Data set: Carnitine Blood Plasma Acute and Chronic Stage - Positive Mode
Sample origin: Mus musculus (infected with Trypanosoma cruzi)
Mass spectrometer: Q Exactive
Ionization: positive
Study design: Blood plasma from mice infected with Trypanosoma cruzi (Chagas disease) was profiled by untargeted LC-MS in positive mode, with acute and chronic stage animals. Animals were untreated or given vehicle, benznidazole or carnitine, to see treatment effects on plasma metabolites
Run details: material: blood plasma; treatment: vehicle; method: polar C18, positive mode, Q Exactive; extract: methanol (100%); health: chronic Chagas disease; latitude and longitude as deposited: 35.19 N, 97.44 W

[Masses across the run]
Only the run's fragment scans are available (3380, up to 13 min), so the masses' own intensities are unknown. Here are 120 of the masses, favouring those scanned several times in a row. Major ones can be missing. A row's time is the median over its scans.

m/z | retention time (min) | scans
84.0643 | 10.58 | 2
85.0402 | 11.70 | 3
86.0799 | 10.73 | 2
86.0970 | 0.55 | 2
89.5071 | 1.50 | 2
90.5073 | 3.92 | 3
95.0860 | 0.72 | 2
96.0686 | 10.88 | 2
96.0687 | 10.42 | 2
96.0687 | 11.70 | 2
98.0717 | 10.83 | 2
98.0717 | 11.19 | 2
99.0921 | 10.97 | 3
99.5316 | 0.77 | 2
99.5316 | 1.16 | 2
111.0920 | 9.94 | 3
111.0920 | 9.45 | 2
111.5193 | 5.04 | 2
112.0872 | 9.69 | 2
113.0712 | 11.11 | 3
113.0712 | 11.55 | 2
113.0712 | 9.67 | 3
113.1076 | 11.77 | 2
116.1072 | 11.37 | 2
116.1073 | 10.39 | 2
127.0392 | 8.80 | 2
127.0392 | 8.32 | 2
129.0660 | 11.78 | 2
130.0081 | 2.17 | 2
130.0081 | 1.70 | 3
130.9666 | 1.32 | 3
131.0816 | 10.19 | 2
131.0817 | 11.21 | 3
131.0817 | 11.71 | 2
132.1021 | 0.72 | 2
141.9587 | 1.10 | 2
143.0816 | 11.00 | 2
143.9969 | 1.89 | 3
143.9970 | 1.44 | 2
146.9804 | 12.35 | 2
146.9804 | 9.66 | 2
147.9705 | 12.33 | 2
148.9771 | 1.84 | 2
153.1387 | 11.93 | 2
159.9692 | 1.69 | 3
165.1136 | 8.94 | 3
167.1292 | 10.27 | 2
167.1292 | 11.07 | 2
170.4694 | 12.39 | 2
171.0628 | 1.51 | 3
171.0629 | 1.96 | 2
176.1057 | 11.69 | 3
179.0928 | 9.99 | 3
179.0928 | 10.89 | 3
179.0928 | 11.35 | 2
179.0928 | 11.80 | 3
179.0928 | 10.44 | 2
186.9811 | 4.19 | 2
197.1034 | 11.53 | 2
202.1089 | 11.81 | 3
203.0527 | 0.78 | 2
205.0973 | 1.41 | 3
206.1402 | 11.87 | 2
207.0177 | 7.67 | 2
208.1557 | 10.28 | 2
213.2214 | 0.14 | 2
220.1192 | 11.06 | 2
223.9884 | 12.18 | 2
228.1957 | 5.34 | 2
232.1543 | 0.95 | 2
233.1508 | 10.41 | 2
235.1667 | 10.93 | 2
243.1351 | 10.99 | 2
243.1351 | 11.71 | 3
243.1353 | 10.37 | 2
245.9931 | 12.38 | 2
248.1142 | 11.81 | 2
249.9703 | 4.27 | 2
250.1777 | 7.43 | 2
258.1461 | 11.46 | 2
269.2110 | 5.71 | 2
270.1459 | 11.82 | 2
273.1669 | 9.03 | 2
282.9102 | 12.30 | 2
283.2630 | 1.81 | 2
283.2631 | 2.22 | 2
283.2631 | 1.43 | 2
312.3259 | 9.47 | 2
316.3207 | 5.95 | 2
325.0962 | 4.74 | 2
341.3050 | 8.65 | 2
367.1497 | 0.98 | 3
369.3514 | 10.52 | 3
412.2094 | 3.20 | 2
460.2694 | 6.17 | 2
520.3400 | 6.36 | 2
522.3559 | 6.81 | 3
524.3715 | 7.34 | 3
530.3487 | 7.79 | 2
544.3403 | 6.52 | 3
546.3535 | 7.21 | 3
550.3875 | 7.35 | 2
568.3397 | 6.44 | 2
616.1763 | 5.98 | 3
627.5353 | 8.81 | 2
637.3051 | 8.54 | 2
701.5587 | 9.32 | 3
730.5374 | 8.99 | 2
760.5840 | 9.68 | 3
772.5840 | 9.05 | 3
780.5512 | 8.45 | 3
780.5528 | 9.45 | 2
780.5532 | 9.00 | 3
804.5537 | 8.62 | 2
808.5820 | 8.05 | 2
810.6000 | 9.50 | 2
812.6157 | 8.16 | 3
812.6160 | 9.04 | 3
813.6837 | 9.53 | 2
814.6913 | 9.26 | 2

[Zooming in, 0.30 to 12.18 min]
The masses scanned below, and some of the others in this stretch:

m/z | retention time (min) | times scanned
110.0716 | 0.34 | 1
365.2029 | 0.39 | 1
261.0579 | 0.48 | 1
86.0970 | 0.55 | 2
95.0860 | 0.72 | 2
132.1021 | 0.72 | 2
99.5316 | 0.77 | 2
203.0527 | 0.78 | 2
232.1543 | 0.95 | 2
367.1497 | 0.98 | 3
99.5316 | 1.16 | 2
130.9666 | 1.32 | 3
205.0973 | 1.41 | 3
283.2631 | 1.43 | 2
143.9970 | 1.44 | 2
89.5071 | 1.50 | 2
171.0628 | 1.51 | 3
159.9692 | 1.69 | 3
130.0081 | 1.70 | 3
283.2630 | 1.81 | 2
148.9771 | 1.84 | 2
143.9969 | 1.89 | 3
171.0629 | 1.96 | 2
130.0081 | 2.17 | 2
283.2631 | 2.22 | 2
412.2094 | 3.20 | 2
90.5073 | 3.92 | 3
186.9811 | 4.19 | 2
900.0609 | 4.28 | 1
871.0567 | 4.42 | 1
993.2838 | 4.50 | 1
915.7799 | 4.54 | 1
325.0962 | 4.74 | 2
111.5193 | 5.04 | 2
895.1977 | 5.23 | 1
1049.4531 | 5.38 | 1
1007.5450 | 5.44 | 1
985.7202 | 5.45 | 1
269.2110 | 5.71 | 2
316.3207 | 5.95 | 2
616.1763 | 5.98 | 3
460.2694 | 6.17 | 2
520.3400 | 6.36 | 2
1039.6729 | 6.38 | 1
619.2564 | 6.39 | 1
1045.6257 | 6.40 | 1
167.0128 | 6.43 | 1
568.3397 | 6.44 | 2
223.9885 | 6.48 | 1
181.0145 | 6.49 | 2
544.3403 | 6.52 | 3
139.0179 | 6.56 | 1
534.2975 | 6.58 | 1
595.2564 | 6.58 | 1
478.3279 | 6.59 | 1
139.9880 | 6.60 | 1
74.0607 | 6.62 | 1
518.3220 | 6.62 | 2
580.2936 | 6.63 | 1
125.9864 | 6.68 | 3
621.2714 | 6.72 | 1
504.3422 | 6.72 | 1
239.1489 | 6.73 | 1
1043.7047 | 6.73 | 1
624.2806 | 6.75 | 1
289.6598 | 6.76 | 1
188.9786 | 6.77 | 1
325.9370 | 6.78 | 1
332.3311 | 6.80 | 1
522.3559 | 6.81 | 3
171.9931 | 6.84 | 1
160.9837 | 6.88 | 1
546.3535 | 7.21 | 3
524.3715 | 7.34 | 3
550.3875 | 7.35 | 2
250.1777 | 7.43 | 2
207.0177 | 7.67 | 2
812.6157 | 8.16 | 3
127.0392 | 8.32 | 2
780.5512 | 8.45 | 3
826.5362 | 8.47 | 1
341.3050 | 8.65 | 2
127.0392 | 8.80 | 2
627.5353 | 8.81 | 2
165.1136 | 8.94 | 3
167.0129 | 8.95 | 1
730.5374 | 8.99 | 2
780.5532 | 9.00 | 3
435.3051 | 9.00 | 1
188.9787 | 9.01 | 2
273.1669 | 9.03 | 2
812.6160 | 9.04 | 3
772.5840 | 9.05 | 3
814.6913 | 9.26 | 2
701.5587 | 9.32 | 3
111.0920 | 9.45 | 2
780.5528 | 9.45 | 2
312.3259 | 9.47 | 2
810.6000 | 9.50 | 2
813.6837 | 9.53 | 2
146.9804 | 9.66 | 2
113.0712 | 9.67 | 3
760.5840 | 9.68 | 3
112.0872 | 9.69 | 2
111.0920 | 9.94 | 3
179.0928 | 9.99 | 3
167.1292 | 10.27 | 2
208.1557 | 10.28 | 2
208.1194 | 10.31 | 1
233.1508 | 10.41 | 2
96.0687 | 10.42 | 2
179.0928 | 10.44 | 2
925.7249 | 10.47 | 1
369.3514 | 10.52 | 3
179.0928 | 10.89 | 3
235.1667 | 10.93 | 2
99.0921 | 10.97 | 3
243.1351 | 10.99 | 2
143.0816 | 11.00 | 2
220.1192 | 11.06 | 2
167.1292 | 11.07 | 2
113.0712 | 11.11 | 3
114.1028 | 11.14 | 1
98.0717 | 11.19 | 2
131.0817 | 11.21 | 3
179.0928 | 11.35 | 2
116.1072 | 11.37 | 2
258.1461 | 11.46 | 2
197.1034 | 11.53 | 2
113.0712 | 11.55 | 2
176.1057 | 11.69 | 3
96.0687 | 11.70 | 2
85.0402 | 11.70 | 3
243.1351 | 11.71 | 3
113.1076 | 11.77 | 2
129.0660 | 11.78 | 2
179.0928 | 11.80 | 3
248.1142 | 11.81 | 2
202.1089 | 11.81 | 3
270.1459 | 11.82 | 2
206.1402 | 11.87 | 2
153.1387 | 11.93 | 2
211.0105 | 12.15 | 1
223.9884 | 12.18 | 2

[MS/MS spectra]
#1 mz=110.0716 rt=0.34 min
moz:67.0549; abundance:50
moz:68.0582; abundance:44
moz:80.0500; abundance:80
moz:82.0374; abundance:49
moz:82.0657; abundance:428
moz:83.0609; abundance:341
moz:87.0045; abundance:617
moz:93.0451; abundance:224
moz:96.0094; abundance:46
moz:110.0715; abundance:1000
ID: Ion formula C5H8N3+; adduct and structure open. Possibly formed in the source.

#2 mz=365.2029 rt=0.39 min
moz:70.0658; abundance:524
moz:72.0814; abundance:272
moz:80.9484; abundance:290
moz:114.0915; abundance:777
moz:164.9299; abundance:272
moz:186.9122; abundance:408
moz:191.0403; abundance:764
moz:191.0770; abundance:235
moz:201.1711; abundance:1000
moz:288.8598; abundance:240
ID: Ion formula probably C14H29N4O7+. Another ion of the same compound would help confirm this.
Peak assignments: 70.0658: C4H8N+; 72.0814: C4H10N+; 114.0915: C6H12NO+; 201.1711: C9H21N4O+ loss of C5H8O6

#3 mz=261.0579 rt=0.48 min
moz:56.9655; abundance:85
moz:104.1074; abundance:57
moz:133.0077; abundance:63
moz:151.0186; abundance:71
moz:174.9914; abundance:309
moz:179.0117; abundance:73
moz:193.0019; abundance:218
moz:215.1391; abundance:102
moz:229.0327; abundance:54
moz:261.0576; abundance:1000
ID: Ion formula probably C8H14NaO8+. This spectrum alone may not be enough to confirm it.

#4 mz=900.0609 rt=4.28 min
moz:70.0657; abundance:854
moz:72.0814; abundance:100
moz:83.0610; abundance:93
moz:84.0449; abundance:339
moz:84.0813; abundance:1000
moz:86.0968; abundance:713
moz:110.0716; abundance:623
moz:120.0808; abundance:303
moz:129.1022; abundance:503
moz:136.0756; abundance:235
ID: Low-mass fragments fit 120.0808 C8H10N+, 110.0716 C5H8N3+, 86.0968 C5H12N+, 84.0813 C5H10N+, 84.0449 C4H6NO+, 83.0610 C4H7N2+, 72.0814 C4H10N+, 70.0657 C4H8N+. Commonly read as 120.0808 (phenylalanine immonium), 110.0716 (histidine immonium), 86.0968 (leucine or isoleucine immonium), though other structures fit.

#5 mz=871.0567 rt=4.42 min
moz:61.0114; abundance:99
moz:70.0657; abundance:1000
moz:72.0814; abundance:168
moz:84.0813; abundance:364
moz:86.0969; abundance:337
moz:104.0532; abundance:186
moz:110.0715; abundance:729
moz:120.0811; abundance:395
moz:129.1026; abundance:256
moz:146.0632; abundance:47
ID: Low-mass fragments fit 129.1026 C6H13N2O+, 120.0811 C8H10N+, 110.0715 C5H8N3+, 86.0969 C5H12N+, 84.0813 C5H10N+, 72.0814 C4H10N+, 70.0657 C4H8N+. Commonly read as 120.0811 (phenylalanine immonium), 110.0715 (histidine immonium), 86.0969 (leucine or isoleucine immonium), though other structures fit.

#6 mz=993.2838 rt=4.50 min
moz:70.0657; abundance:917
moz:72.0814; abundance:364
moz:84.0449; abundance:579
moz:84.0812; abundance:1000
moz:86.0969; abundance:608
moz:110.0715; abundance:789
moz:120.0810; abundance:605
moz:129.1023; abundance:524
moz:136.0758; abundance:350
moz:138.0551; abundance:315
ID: Low-mass fragments fit 138.0551 C7H8NO2+, 120.0810 C8H10N+, 110.0715 C5H8N3+, 86.0969 C5H12N+, 84.0812 C5H10N+, 84.0449 C4H6NO+, 72.0814 C4H10N+, 70.0657 C4H8N+. Commonly read as 120.0810 (phenylalanine immonium), 110.0715 (histidine immonium), 86.0969 (leucine or isoleucine immonium), though other structures fit.

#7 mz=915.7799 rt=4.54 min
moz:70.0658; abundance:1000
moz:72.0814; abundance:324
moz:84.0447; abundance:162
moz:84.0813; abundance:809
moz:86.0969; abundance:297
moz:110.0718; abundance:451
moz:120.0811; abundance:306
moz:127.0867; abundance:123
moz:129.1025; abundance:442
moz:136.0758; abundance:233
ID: Low-mass fragments fit 129.1025 C6H13N2O+, 120.0811 C8H10N+, 110.0718 C5H8N3+, 86.0969 C5H12N+, 84.0813 C5H10N+, 84.0447 C4H6NO+, 72.0814 C4H10N+, 70.0658 C4H8N+. Commonly read as 120.0811 (phenylalanine immonium), 110.0718 (histidine immonium), 86.0969 (leucine or isoleucine immonium), though other structures fit.

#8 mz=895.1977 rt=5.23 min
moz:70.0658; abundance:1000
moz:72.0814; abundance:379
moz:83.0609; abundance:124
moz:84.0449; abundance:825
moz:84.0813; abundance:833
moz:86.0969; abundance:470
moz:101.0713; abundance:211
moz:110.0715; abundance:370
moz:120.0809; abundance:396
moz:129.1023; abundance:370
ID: Low-mass fragments fit 120.0809 C8H10N+, 110.0715 C5H8N3+, 101.0713 C4H9N2O+, 86.0969 C5H12N+, 84.0813 C5H10N+, 84.0449 C4H6NO+, 83.0609 C4H7N2+, 72.0814 C4H10N+, 70.0658 C4H8N+. Commonly read as 120.0809 (phenylalanine immonium), 110.0715 (histidine immonium), 86.0969 (leucine or isoleucine immonium), though other structures fit.

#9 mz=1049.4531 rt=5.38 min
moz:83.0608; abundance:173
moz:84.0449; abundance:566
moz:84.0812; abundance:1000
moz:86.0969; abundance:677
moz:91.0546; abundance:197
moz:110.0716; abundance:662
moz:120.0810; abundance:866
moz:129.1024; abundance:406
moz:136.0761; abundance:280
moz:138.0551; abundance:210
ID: Low-mass fragments fit 138.0551 C7H8NO2+, 136.0761 C8H10NO+, 120.0810 C8H10N+, 110.0716 C5H8N3+, 91.0546 C7H7+, 86.0969 C5H12N+, 84.0812 C5H10N+, 84.0449 C4H6NO+, 83.0608 C4H7N2+. Commonly read as 136.0761 (tyrosine immonium), 120.0810 (phenylalanine immonium), 110.0716 (histidine immonium), though other structures fit.

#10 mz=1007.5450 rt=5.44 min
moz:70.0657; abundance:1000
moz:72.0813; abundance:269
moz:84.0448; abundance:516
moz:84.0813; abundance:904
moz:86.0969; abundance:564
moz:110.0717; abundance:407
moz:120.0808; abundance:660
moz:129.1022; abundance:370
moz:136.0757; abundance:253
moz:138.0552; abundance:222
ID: Low-mass fragments fit 138.0552 C7H8NO2+, 120.0808 C8H10N+, 110.0717 C5H8N3+, 86.0969 C5H12N+, 84.0813 C5H10N+, 84.0448 C4H6NO+, 72.0813 C4H10N+, 70.0657 C4H8N+. Commonly read as 120.0808 (phenylalanine immonium), 110.0717 (histidine immonium), 86.0969 (leucine or isoleucine immonium), though other structures fit.

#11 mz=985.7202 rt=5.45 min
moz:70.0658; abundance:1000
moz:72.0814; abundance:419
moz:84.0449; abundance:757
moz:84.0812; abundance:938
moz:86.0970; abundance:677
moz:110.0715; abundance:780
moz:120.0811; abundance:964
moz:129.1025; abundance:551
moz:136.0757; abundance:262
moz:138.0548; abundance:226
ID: Low-mass fragments fit 129.1025 C6H13N2O+, 120.0811 C8H10N+, 110.0715 C5H8N3+, 86.0970 C5H12N+, 84.0812 C5H10N+, 84.0449 C4H6NO+, 72.0814 C4H10N+, 70.0658 C4H8N+. Commonly read as 120.0811 (phenylalanine immonium), 110.0715 (histidine immonium), 86.0970 (leucine or isoleucine immonium), though other structures fit.

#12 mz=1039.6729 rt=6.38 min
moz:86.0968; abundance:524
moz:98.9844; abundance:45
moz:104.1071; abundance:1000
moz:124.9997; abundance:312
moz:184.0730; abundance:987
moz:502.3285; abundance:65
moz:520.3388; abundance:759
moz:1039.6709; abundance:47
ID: Ion formula probably C52H101N2O14P2+.
Peak assignments: 86.0968: C5H12N+; 98.9844: H4O4P+; 104.1071: C5H14NO+; 124.9997: C2H6O4P+; 184.0730: C5H15NO4P+; 1039.6709: precursor

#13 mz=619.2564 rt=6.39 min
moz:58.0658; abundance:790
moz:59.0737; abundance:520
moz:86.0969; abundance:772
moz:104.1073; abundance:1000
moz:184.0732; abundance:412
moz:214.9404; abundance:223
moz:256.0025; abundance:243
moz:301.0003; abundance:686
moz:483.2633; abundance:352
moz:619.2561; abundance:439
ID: Low-mass fragments fit 104.1073 C5H14NO+, 86.0969 C5H12N+, 58.0658 C3H8N+. Commonly read as 104.1073 (choline), though other structures fit.

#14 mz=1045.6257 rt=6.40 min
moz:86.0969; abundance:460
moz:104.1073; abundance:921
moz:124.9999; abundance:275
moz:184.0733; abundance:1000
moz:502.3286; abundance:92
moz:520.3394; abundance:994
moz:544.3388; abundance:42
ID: Low-mass fragments fit 104.1073 C5H14NO+, 86.0969 C5H12N+. Commonly read as 104.1073 (choline), though other structures fit.

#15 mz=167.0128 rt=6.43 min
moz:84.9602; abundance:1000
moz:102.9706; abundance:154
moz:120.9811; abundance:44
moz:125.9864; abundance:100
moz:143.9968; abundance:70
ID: Likely inorganic or metal-containing ion.

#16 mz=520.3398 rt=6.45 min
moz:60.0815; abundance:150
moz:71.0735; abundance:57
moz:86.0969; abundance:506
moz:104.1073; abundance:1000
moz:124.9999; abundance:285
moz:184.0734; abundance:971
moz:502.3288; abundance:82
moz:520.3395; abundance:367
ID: lysophosphatidylcholine; LPC 18:2; C26H50NO7P; [M+H]+.
Peak assignments: 60.0815: C3H10N+; 86.0969: C5H12N+; 104.1073: C5H14NO+; 124.9999: C2H6O4P+; 184.0734: C5H15NO4P+; 502.3288: C26H49NO6P+ loss of H2O; 520.3395: precursor

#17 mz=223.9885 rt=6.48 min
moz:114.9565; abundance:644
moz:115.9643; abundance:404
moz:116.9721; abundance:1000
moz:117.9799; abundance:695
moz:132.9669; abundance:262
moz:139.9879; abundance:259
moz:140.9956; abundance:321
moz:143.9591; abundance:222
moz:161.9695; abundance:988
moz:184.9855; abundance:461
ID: Likely inorganic or metal-containing ion.

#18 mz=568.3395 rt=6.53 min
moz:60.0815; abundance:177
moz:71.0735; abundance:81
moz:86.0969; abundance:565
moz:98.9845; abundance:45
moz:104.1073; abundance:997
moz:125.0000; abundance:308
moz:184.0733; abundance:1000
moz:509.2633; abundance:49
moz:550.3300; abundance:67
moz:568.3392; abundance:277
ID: Tentatively the lipid LPC 22:6 (C30H50NO7P, [M+H]+).
Peak assignments: 60.0815: C3H10N+; 86.0969: C5H12N+; 98.9845: H4O4P+; 104.1073: C5H14NO+; 125.0000: C2H6O4P+; 184.0733: C5H15NO4P+; 550.3300: C30H49NO6P+ loss of H2O; 568.3392: precursor

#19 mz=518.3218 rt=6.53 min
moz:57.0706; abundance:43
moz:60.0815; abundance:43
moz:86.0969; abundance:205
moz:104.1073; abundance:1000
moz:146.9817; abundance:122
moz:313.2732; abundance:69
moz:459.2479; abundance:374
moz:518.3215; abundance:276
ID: C24H50NO7P, seen as [M+Na]+: LPC 16:0. Branching and the place of the chain on the backbone are not determined. Class: lysophosphatidylcholine.
Peak assignments: 57.0706: C4H9+; 60.0815: C3H10N+; 86.0969: C5H12N+; 104.1073: C5H14NO+; 146.9817: C2H5NaO4P+; 459.2479: C21H41NaO7P+ loss of C3H9N; 518.3215: precursor

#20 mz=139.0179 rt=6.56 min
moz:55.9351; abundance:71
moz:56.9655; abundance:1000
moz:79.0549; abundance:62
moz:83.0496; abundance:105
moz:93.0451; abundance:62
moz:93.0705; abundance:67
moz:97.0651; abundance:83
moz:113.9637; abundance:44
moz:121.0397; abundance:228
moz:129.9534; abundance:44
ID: Reads as calcium adduct ion (CaC4H7N2O+). This scan alone may not settle the call.

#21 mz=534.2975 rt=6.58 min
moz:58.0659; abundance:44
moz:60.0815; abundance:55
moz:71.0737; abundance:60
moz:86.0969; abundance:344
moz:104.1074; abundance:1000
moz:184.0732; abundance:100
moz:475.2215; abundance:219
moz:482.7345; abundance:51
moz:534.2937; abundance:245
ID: Comes out with scan 19, and together they fit one molecule, C24H50NO7P, as [M+Na]+ there and [M+K]+ here. Likely the lipid LPC 16:0 (C24H50NO7P, [M+K]+).
Peak assignments: 58.0659: C3H8N+; 60.0815: C3H10N+; 86.0969: C5H12N+; 104.1074: C5H14NO+; 534.2937: precursor

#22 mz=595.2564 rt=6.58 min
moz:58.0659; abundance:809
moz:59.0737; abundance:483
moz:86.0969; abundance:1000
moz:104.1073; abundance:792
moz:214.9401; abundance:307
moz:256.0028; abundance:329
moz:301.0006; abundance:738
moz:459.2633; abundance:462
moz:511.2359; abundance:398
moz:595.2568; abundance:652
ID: Low-mass fragments fit 104.1073 C5H14NO+, 86.0969 C5H12N+, 58.0659 C3H8N+. Commonly read as 104.1073 (choline), though other structures fit.

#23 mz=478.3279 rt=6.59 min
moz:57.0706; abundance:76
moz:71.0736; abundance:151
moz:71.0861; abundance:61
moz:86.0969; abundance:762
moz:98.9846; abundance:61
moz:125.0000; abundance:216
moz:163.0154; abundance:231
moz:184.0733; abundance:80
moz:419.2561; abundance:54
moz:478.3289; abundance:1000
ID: Likely the lipid LPC 16:0 (C24H50NO7P, [M+H-H2O]+).
Peak assignments: 57.0706: C4H9+; 71.0861: C5H11+; 86.0969: C5H12N+; 98.9846: H4O4P+; 125.0000: C2H6O4P+; 163.0154: C5H8O4P+; 184.0733: C5H15NO4P+; 419.2561: C21H40O6P+ loss of C3H9N; 478.3289: precursor

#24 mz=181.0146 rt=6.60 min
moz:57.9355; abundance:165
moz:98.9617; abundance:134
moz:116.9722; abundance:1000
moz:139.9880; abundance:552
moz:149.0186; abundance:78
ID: Likely inorganic or metal-containing ion.

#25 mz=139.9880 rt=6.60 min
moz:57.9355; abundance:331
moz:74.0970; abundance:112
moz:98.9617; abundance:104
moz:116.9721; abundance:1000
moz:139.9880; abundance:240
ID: Likely inorganic or metal-containing ion. This scan alone may not settle the call.

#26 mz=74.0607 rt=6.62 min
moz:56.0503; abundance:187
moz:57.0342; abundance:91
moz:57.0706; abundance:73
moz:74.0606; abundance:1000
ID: Ion formula probably C3H8NO+.
Peak assignments: 56.0503: C3H6N+ loss of H2O; 57.0342: C3H5O+ loss of NH3; 74.0606: precursor
Candidates for C3H7NO [M+H]+, with the chance of each: 2-aminoprop-2-en-1-ol, C=C(N)CO, p=0.15; N-Methylacetamide, CNC(C)=O, p=0.11; Propanamide, CCC(N)=O, p=0.09; 3-aminoprop-2-en-1-ol, NC=CCO, p=0.08; Aminoacetone, CC(=O)CN, p=0.07; none of these, p=0.50

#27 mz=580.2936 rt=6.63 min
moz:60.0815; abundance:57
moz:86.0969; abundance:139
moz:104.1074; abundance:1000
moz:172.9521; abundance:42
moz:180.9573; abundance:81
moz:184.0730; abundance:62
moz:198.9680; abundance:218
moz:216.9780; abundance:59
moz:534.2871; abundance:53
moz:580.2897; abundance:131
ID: Low-mass fragments fit 104.1074 C5H14NO+, 86.0969 C5H12N+, 60.0815 C3H10N+. Commonly read as 104.1074 (choline), though other structures fit. Tentative formulas, best first: C28H47NNaO8S+, score 0.15.

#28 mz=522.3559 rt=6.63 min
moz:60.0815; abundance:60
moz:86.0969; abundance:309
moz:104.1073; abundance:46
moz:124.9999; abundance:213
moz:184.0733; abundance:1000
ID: [M+H]+ of LPC 18:1, C26H52NO7P (rule-based lipid annotation). Double-bond position and branching are not determined.
Peak assignments: 60.0815: C3H10N+; 86.0969: C5H12N+; 104.1073: C5H14NO+; 124.9999: C2H6O4P+; 184.0733: C5H15NO4P+

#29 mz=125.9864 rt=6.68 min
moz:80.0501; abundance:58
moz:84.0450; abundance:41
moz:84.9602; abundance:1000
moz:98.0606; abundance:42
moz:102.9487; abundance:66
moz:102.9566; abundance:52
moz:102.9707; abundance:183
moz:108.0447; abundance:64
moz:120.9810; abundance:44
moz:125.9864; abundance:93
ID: Reads as calcium adduct ion (CaC3H4NO2+).

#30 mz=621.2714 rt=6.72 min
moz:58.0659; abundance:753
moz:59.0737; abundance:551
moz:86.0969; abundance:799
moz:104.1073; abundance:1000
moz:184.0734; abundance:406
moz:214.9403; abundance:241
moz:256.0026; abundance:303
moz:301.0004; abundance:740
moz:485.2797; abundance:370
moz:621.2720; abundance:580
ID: Low-mass fragments fit 104.1073 C5H14NO+, 86.0969 C5H12N+, 58.0659 C3H8N+. Commonly read as 104.1073 (choline), though other structures fit.

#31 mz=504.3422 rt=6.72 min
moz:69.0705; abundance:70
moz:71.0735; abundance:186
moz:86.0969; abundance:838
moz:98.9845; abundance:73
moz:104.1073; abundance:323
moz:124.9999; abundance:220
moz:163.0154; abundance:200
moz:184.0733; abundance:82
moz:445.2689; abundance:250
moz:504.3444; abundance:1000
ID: Tentatively the lipid LPC O-16:0 (C24H52NO6P, [M+Na]+). Another ion of the same compound would help confirm this.
Peak assignments: 69.0705: C5H9+; 86.0969: C5H12N+; 104.1073: C5H14NO+; 445.2689: C21H43NaO6P+ loss of C3H9N; 504.3444: precursor

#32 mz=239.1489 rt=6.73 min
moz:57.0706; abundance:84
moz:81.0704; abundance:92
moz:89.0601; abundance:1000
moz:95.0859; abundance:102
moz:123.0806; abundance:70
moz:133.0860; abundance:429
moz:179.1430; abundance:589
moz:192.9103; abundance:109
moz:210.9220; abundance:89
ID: Likely pentaethylene glycol, OCCOCCOCCOCCOCCO (C10H22O6, [M+H]+).
Peak assignments: 57.0706: C4H9+ loss of C6H14O6; 81.0704: C6H9+; 89.0601: C4H9O2+ (*CCOCCO); 95.0859: C7H11+; 123.0806: C8H11O+; 133.0860: C6H13O3+ (*CCOCCOCCO)
Candidates for C10H22O6 [M+H]+, with the chance of each: pentaethylene glycol, OCCOCCOCCOCCOCCO, p=0.74; none of these, p=0.26

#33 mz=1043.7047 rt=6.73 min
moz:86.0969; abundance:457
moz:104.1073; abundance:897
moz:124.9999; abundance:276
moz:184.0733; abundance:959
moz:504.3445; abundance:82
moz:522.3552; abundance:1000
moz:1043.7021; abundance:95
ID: Appears at about the same time as scan 28, and the two masses fit one molecule, C26H52NO7P, as [M+H]+ there and [2M+H]+ here. The ion is then C52H105N2O14P2+.
Peak assignments: 86.0969: C5H12N+; 104.1073: C5H14NO+; 124.9999: C2H6O4P+; 184.0733: C5H15NO4P+; 504.3445: C26H51NO6P+; 1043.7021: precursor

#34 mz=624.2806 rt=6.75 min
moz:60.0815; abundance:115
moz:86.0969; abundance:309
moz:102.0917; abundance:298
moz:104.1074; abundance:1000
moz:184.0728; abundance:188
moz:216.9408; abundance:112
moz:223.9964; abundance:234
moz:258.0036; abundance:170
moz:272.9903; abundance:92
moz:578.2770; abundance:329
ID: Precursor loses CH2O2 to 578.2770. Low-mass fragments fit 104.1074 C5H14NO+, 102.0917 C5H12NO+, 86.0969 C5H12N+, 60.0815 C3H10N+. Commonly read as 104.1074 (choline), though other structures fit.

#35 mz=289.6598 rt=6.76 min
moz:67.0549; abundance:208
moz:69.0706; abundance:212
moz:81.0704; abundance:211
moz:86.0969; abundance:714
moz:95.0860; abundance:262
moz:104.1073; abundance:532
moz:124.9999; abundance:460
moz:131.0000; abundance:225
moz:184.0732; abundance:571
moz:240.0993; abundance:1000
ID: Low-mass fragments fit 86.0969 C5H12N+, 81.0704 C6H9+, 69.0706 C5H9+, 67.0549 C5H7+.

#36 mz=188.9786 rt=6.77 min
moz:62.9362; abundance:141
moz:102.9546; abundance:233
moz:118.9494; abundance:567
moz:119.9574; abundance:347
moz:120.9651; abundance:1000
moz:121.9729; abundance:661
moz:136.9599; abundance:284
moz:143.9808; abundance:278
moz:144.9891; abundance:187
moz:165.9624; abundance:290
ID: Likely inorganic or metal-containing ion.

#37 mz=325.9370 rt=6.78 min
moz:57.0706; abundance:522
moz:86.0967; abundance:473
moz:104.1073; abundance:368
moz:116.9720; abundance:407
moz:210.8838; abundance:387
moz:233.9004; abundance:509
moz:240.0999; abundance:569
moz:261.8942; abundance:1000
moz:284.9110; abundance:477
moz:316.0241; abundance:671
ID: Likely inorganic or metal-containing ion. This scan alone may not settle the call.

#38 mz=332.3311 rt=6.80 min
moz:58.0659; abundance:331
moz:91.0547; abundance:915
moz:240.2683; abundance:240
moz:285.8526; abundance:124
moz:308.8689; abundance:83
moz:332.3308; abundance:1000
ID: [M]+ of C23H42N; a weak lead is Benzyl-dimethyl-tetradecylammonium, CCCCCCCCCCCCCC[N+](C)(C)Cc1ccccc1 or something close to it. Class: Benzene and substituted derivatives.
Peak assignments: 58.0659: C3H8N+; 91.0547: C7H7+; 240.2683: C16H34N+ loss of C7H8; 332.3308: precursor

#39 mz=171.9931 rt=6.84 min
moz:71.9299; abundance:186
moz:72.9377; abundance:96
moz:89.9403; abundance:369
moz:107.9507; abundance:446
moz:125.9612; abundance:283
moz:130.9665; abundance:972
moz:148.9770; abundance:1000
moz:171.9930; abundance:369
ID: Likely inorganic or metal-containing ion.

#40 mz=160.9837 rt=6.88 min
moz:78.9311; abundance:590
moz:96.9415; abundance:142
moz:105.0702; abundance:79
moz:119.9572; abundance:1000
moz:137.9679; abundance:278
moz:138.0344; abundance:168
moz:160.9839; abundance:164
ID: Likely inorganic or metal-containing ion.

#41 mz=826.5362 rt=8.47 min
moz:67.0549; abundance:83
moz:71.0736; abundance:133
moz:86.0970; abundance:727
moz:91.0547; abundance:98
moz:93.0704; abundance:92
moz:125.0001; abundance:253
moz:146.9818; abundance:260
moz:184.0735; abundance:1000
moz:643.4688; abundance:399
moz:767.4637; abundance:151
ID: Ion formula probably C46H78NNaO8P+. Class: Glycerophospholipids.
Peak assignments: 67.0549: C5H7+; 86.0970: C5H12N+; 91.0547: C7H7+; 93.0704: C7H9+; 146.9818: C2H5NaO4P+; 643.4688: C34H69NaO7P+ loss of C12H9NO; 767.4637: C43H69NaO8P+ loss of C3H9N

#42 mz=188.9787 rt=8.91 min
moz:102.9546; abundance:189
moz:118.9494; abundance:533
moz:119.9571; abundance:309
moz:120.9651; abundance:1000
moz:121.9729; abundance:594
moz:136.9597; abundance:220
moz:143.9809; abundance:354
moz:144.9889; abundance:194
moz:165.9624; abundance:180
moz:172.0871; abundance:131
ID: Likely inorganic or metal-containing ion.

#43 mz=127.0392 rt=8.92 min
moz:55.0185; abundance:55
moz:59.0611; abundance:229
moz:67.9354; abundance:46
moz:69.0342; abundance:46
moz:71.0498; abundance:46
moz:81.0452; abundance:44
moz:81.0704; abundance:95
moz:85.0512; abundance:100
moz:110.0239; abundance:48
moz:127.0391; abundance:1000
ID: Ion formula C6H7O3+; adduct and structure open. This scan alone may not settle the call.

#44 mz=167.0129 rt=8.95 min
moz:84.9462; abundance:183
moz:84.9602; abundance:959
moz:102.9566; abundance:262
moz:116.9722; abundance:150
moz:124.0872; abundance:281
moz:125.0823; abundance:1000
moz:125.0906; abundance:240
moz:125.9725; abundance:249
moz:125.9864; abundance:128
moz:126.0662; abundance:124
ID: Likely inorganic or metal-containing ion. This scan alone may not settle the call.

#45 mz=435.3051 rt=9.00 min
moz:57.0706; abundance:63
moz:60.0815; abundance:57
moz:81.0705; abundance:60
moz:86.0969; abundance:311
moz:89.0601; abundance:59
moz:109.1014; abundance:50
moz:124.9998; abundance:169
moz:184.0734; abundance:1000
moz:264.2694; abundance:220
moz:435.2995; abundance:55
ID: Low-mass fragments fit 89.0601 C4H9O2+, 86.0969 C5H12N+, 81.0705 C6H9+, 60.0815 C3H10N+, 57.0706 C4H9+.

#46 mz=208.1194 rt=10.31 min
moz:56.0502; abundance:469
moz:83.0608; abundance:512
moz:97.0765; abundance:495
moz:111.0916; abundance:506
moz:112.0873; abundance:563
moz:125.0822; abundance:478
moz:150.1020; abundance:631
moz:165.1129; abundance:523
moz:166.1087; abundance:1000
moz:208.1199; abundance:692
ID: Ion formula probably C9H14N5O+.
Peak assignments: 56.0502: C3H6N+ loss of C6H8N4O; 83.0608: C4H7N2+ loss of C5H7N3O; 97.0765: C5H9N2+ loss of C4H5N3O; 111.0916: C6H11N2+ loss of C3H3N3O; 112.0873: C5H10N3+ loss of C4H4N2O; 125.0822: C5H9N4+ loss of C4H5NO; 150.1020: C8H12N3+ loss of CH2N2O; 166.1087: C7H12N5+ loss of C2H2O; 208.1199: precursor

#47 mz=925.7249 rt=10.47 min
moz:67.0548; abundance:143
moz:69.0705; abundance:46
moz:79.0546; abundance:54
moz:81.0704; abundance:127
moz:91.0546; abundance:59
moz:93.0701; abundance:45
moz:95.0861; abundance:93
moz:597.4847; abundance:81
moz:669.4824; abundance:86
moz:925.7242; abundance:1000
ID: Ion formula probably C59H98NaO6+.
Peak assignments: 67.0548: C5H7+; 69.0705: C5H9+; 79.0546: C6H7+; 81.0704: C6H9+; 91.0546: C7H7+; 93.0701: C7H9+; 95.0861: C7H11+; 597.4847: C37H66NaO4+; 925.7242: precursor

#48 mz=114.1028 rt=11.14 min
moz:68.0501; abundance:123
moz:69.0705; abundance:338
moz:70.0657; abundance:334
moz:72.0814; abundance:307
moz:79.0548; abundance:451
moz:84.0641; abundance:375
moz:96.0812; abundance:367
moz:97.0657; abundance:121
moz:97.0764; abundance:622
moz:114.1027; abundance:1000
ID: Ion formula probably C5H12N3+.
Peak assignments: 68.0501: C4H6N+ loss of CH6N2; 70.0657: C4H8N+ loss of CH4N2; 72.0814: C4H10N+ loss of CH2N2; 97.0764: C5H9N2+ loss of NH3; 114.1027: precursor

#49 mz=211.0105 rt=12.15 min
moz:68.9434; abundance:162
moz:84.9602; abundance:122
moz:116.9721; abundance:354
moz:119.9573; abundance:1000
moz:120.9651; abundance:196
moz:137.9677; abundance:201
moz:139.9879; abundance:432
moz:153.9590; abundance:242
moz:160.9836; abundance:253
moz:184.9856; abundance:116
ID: Likely inorganic or metal-containing ion.

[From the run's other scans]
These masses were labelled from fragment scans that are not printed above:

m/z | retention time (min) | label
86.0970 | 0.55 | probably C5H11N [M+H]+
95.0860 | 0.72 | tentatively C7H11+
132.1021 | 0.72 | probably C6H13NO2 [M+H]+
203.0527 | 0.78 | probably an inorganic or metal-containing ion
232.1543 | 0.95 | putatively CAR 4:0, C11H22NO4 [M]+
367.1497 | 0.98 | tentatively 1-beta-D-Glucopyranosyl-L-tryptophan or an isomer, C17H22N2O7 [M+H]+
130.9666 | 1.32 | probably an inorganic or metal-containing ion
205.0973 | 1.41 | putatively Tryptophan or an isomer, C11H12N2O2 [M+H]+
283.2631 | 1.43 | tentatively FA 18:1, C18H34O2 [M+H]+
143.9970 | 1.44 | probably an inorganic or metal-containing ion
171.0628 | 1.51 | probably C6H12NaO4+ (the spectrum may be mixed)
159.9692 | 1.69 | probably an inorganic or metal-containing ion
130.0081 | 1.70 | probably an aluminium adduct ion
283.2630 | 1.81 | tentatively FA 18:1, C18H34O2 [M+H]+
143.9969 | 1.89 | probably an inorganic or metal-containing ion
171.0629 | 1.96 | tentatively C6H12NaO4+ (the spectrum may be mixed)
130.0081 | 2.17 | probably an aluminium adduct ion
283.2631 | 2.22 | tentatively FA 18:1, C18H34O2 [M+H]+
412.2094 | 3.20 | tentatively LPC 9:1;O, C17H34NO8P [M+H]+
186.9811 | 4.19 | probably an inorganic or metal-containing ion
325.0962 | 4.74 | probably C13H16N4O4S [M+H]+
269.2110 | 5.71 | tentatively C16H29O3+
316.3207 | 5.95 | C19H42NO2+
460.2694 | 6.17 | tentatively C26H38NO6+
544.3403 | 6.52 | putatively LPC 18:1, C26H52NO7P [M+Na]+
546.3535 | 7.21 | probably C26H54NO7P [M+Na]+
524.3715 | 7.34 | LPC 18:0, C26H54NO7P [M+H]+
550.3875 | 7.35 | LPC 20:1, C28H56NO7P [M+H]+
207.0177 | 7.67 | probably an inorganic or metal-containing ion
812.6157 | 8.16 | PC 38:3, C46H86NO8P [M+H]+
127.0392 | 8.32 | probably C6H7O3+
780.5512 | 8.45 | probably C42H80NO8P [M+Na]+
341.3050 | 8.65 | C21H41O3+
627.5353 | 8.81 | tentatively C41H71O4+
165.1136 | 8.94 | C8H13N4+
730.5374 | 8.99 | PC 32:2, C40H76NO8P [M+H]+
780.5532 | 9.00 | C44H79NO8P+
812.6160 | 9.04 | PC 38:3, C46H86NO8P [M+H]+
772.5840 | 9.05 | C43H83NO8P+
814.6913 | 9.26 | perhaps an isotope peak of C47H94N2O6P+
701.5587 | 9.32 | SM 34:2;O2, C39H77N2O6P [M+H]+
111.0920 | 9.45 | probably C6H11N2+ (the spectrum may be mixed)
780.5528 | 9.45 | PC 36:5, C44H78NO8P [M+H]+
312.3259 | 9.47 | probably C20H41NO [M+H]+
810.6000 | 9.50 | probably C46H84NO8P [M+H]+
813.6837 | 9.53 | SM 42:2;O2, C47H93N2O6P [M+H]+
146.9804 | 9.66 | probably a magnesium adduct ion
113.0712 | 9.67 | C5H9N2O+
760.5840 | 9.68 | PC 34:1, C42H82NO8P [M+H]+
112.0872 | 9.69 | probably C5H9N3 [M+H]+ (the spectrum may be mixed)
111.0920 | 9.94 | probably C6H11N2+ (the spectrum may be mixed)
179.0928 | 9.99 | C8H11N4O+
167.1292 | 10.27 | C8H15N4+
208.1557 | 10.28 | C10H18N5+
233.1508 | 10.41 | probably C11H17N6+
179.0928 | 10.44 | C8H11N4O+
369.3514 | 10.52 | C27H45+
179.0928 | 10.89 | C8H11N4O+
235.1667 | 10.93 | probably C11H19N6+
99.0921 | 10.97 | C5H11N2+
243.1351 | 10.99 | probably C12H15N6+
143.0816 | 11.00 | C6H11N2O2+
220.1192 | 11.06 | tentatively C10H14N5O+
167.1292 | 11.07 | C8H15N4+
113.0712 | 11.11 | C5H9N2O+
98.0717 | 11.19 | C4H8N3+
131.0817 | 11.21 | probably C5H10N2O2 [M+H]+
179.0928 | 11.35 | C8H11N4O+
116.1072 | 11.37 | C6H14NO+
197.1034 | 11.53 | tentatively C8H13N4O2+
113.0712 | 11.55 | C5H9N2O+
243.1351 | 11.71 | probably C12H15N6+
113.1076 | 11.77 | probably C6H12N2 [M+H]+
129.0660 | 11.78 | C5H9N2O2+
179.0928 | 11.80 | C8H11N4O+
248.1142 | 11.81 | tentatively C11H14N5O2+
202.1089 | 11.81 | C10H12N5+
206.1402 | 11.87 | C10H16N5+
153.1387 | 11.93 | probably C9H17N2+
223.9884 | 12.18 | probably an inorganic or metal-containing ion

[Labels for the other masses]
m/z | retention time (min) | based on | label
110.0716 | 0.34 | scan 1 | probably C5H8N3+
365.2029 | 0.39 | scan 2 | tentatively C14H29N4O7+
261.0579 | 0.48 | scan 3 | tentatively C8H14NaO8+
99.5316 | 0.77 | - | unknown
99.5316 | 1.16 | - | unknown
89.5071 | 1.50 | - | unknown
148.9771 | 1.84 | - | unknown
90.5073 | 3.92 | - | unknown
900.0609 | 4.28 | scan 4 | unknown
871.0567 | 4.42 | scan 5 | unknown
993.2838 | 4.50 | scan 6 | unknown
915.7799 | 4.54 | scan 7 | unknown
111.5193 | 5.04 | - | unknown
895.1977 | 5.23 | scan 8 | unknown
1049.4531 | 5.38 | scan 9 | unknown
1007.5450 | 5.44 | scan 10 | unknown
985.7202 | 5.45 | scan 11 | unknown
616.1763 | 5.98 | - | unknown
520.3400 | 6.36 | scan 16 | LPC 18:2, C26H50NO7P [M+H]+
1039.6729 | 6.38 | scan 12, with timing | probably [2M+H]+ of the molecule that gives 520.3400 (LPC 18:2)
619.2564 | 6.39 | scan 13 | unknown
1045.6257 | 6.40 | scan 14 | unknown
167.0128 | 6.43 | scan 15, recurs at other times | probably an inorganic or metal-containing ion (perhaps background, or a peak's tail)
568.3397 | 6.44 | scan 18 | tentatively LPC 22:6, C30H50NO7P [M+H]+
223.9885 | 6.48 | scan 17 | probably an inorganic or metal-containing ion
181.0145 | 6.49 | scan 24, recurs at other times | probably an inorganic or metal-containing ion (perhaps background, or a peak's tail)
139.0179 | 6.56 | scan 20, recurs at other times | probably a calcium adduct ion (perhaps background, or a peak's tail)
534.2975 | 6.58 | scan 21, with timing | probably [M+K]+ of the molecule that gives 518.3220 (putatively LPC 16:0)
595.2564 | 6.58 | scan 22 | unknown
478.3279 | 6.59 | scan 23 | likely LPC 16:0, C24H50NO7P [M+H-H2O]+
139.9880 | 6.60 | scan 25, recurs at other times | probably an inorganic or metal-containing ion (perhaps background, or a peak's tail)
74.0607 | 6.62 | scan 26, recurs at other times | tentatively C3H8NO+ (perhaps background, or a peak's tail)
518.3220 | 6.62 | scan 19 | putatively LPC 16:0, C24H50NO7P [M+Na]+
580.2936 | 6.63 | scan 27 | unknown
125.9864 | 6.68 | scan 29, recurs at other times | probably a calcium adduct ion (perhaps background, or a peak's tail)
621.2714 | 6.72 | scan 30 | unknown
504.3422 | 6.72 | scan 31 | tentatively LPC O-16:0, C24H52NO6P [M+Na]+
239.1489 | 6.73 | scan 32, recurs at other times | likely pentaethylene glycol, C10H22O6 [M+H]+, usually a lab contaminant (perhaps background, or a peak's tail)
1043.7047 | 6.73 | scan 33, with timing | probably [2M+H]+ of the molecule that gives 522.3559 (LPC 18:1)
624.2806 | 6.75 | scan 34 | unknown
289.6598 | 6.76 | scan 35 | unknown
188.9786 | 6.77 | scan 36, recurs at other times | probably an inorganic or metal-containing ion (perhaps background, or a peak's tail)
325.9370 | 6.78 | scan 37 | probably an inorganic or metal-containing ion
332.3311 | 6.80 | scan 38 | tentatively Benzyl-dimethyl-tetradecylammonium or an isomer, C23H42N [M]+, usually a lab contaminant
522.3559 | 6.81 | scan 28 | LPC 18:1, C26H52NO7P [M+H]+
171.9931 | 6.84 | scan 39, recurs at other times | probably an inorganic or metal-containing ion (perhaps background, or a peak's tail)
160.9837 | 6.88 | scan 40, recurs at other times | probably an inorganic or metal-containing ion (perhaps background, or a peak's tail)
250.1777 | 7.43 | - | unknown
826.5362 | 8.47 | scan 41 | tentatively C46H78NNaO8P+
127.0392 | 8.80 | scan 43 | probably C6H7O3+
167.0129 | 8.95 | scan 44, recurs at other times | probably an inorganic or metal-containing ion (perhaps background, or a peak's tail)
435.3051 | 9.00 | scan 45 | unknown
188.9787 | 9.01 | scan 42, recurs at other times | probably an inorganic or metal-containing ion (perhaps background, or a peak's tail)
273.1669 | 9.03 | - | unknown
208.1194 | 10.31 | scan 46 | tentatively C9H14N5O+
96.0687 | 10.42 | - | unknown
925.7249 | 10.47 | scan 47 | tentatively C59H98NaO6+
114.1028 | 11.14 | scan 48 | tentatively C5H12N3+
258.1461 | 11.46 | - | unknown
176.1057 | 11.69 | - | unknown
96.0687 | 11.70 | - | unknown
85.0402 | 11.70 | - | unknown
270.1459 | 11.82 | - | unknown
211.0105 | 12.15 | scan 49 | probably an inorganic or metal-containing ion

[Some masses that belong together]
- At 6.36 min, 2 masses probably come from one molecule, LPC 18:2 (C26H50NO7P): 520.3400 [M+H]+ and 1039.6729 [2M+H]+.
- At 6.62 min, 2 masses probably come from one molecule, putatively LPC 16:0 (C24H50NO7P): 518.3220 [M+Na]+ and 534.2975 [M+K]+.
- At 6.81 min, 2 masses probably come from one molecule, LPC 18:1 (C26H52NO7P): 522.3559 [M+H]+ and 1043.7047 [2M+H]+.